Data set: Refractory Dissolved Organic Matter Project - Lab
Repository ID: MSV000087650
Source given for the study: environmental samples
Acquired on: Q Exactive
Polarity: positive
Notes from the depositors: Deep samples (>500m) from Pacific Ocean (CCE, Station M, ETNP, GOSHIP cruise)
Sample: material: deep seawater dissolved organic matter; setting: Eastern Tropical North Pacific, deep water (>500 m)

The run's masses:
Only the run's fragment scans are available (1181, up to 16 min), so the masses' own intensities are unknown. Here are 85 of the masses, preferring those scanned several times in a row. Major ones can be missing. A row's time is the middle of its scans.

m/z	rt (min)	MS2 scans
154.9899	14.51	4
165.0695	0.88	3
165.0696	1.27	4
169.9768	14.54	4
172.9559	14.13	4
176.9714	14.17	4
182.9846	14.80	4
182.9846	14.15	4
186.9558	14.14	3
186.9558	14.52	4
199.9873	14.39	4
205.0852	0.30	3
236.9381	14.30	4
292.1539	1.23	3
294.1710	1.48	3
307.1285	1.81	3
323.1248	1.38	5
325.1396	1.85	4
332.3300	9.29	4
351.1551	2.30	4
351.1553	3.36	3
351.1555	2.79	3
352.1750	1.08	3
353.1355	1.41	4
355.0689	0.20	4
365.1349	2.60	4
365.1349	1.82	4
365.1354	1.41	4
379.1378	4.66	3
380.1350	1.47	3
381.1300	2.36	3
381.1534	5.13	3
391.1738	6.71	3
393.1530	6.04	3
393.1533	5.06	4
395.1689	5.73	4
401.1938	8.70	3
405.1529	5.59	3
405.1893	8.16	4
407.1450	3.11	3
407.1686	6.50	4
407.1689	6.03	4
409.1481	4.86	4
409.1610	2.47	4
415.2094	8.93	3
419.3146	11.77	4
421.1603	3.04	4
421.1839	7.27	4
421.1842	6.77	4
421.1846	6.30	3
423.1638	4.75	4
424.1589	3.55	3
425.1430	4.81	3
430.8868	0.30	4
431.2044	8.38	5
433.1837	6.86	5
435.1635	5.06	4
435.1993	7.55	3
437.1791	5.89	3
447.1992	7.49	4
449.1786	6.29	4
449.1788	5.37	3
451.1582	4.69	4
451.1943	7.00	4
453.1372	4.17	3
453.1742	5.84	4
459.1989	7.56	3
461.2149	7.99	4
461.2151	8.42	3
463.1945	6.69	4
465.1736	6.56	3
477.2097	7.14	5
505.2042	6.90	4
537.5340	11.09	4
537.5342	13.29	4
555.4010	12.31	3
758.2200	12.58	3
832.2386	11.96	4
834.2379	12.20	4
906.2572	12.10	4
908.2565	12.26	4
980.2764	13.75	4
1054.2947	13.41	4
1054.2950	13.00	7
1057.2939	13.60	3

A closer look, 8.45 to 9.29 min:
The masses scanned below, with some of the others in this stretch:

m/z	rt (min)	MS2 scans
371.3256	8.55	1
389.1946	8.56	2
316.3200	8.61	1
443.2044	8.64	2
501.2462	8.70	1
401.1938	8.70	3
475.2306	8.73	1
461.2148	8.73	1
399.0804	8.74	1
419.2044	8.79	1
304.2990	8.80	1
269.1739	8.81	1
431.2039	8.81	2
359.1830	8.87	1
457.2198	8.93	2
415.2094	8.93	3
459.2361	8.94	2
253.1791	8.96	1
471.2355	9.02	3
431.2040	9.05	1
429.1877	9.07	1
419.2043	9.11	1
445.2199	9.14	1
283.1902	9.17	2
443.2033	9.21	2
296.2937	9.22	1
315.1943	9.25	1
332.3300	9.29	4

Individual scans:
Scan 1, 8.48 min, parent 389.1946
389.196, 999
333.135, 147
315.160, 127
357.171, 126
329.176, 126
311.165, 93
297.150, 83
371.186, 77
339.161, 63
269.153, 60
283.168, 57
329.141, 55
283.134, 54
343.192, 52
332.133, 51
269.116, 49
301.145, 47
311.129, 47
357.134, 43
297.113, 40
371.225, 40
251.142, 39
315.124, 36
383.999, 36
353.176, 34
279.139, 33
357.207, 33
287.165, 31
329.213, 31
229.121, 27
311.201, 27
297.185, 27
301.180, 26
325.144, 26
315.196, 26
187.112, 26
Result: Best ion formula, uncertain: C22H29O6+.

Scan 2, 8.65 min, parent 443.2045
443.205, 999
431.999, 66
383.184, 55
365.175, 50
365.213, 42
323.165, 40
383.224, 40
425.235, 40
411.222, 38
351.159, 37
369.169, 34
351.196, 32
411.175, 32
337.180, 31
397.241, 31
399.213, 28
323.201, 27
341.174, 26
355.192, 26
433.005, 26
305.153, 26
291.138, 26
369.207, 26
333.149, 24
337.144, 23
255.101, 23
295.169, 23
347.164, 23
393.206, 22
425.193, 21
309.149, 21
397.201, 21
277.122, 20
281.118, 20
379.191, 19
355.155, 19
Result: Losses from the precursor: H2O to 425.193, CO2 to 399.213. No confident formula. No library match.

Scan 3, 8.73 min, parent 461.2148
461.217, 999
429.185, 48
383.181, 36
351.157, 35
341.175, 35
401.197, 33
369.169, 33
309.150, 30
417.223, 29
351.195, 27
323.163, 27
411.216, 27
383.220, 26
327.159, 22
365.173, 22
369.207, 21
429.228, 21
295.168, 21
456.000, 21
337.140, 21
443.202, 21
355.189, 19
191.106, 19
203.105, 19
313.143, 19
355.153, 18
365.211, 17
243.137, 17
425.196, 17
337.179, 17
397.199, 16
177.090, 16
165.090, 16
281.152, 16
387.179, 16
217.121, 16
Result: Losses from the precursor: H2O to 443.202, CO2 to 417.223, CH2O2 + H2O to 397.199, C6H12O6 to 281.152. C25H33O8+; most likely C25H32O8 as [M+H]+. No structure assigned. This scan alone may not settle the call.

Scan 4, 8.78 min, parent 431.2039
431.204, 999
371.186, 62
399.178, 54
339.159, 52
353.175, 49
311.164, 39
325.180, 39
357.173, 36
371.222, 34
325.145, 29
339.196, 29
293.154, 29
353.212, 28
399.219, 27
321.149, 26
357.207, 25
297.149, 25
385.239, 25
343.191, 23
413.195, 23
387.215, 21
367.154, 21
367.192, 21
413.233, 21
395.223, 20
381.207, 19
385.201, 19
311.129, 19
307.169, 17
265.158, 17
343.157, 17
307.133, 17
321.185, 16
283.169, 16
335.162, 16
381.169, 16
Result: Losses from the precursor: CH4O to 399.178, CO2 to 387.215. Best ion formula, uncertain: C24H31O7+. This scan alone may not settle the call.

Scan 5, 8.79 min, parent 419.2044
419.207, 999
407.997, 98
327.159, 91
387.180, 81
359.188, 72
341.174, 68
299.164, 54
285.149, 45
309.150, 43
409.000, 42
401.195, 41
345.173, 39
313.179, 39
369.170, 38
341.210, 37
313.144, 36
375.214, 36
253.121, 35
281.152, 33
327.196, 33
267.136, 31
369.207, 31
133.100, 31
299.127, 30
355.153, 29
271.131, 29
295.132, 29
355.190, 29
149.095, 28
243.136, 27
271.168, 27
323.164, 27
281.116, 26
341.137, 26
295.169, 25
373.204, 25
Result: Losses from the precursor: CO2 to 375.214. Low-mass fragments fit 133.100 C10H13+. No confident formula. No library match.

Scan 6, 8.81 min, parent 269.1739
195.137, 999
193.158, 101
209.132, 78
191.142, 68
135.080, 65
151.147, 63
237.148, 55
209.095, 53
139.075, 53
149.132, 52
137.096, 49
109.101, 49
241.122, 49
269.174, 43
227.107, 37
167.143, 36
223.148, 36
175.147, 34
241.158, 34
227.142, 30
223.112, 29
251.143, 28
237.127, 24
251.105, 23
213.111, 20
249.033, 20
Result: C15H25O4+; most likely C15H24O4 as [M+H]+. No structure assigned.

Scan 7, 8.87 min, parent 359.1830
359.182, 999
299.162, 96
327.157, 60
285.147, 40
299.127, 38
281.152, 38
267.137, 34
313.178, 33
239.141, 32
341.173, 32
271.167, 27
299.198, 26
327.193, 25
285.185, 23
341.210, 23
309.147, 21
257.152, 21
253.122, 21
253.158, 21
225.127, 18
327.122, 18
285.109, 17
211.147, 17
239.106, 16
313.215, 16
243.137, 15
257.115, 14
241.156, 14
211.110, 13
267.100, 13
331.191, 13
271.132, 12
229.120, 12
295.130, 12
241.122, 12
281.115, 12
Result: The ion is C21H27O5+.

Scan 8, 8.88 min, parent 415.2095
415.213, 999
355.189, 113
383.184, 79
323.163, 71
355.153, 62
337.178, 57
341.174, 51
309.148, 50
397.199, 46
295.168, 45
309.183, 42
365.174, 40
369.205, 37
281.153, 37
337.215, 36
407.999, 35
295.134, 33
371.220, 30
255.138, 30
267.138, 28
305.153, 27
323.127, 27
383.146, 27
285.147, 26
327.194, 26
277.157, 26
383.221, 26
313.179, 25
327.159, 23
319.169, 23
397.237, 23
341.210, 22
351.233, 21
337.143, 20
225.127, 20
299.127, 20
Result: Losses from the precursor: CO2 to 371.220. Formula candidates: C24H31O6+ 0.79. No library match.

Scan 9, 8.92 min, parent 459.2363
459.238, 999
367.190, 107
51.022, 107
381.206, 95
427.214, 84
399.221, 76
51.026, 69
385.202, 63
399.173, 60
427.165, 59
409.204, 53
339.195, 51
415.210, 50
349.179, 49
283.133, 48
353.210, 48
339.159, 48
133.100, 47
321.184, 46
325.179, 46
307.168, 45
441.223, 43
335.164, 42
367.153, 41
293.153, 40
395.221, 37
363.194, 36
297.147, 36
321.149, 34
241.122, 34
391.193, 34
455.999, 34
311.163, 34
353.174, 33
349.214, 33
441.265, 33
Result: C26H35O7+; most likely C26H34O7 as [M+H]+. No structure assigned.

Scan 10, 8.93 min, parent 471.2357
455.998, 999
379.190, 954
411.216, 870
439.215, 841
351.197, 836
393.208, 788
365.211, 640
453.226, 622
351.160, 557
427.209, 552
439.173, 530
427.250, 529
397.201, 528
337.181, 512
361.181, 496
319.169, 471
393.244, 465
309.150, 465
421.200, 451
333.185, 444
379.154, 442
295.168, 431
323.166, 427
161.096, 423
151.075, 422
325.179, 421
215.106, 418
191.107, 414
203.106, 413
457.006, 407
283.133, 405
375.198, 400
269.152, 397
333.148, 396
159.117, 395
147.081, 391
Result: Best ion formula, uncertain: C27H35O7+.

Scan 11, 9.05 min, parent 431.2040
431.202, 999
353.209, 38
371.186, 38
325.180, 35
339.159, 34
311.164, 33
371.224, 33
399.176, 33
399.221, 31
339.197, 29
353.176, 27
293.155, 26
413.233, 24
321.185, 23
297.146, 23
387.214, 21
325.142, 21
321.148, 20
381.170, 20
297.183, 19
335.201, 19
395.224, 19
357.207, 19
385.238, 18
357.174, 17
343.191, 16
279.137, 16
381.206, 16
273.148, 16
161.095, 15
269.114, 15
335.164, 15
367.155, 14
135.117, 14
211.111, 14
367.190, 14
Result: Losses from the precursor: CH4O to 399.176, CO2 to 387.214. Best ion formula, uncertain: C22H32NaO7+. This scan alone may not settle the call.

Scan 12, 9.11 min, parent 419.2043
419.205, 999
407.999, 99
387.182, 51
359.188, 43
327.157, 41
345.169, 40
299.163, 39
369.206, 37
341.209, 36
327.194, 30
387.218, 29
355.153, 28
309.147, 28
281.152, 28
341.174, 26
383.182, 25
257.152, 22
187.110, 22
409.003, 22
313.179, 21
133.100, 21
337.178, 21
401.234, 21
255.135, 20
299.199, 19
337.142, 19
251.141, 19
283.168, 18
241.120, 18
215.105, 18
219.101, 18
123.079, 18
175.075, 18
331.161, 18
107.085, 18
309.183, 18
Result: Losses from the precursor: 2 H2O to 383.182, C6H10O5 to 257.152. Low-mass fragments fit 107.085 C8H11+. No confident formula. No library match.

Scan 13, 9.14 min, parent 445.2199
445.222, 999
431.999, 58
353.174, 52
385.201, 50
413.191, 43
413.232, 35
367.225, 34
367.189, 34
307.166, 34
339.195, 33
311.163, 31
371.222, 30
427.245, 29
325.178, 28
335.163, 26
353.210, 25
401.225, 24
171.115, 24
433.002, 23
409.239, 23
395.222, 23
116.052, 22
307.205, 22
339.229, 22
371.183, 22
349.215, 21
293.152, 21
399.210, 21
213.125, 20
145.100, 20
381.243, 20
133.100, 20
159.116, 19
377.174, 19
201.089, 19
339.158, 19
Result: Best ion formula, uncertain: C25H33O7+. This scan alone may not settle the call.

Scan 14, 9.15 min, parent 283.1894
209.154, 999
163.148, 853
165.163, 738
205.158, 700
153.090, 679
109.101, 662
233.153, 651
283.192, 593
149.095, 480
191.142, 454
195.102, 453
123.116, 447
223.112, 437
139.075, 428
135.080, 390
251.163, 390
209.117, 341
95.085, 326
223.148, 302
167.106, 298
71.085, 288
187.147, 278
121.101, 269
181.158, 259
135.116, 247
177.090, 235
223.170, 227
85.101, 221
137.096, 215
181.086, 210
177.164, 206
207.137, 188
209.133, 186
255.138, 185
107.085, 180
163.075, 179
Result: Losses from the precursor: CH4O to 251.163. Best ion formula, uncertain: C16H27O4+.

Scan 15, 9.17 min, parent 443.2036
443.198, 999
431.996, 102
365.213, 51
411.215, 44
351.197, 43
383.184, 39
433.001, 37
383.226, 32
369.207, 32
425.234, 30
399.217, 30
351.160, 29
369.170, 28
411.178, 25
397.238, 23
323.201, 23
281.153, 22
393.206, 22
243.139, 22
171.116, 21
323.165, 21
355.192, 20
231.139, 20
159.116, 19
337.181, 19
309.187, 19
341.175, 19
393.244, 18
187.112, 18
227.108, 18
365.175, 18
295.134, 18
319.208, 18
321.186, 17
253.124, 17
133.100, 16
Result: Losses from the precursor: CH4O to 411.178. Low-mass fragments fit 171.116 C13H15+, 159.116 C12H15+, 133.100 C10H13+. No confident formula. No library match.

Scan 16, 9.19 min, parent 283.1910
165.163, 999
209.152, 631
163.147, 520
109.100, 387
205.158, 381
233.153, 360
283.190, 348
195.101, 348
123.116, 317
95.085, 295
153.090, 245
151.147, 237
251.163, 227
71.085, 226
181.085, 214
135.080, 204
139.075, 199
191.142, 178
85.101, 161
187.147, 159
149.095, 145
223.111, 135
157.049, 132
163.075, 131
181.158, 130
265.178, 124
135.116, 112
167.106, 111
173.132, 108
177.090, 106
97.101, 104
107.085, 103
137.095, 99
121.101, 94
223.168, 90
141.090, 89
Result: C16H27O4+; most likely C16H26O4 as [M+H]+. No structure assigned.

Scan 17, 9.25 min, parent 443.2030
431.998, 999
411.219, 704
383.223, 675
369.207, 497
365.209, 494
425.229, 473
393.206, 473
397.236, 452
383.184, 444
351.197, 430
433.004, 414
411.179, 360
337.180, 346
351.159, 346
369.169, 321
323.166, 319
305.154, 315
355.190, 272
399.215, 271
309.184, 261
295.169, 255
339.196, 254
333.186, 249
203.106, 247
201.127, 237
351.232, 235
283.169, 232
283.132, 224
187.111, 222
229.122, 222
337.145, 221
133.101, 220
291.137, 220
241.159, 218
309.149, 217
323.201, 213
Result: Low-mass fragments fit 133.101 C10H13+. No confident formula. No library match.

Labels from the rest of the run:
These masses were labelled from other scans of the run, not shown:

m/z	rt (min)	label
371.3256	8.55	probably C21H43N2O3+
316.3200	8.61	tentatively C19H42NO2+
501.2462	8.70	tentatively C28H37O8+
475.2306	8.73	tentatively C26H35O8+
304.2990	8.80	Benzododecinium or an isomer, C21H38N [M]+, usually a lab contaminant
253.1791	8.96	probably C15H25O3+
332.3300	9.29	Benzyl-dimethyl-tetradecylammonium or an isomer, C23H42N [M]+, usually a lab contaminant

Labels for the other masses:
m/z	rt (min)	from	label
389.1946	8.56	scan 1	tentatively C22H29O6+
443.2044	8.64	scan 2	unknown
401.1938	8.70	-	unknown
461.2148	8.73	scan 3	probably C25H32O8 [M+H]+
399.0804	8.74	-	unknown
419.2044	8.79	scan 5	unknown
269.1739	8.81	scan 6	probably C15H24O4 [M+H]+
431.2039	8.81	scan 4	tentatively C24H31O7+
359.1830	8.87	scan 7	C21H27O5+
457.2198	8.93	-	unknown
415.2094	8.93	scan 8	unknown
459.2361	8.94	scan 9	probably C26H34O7 [M+H]+
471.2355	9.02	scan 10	tentatively C27H35O7+
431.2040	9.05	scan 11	tentatively C22H32NaO7+
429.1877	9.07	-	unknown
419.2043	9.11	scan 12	unknown
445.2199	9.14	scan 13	tentatively C25H33O7+
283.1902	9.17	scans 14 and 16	probably C16H26O4 [M+H]+
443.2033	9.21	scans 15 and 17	unknown
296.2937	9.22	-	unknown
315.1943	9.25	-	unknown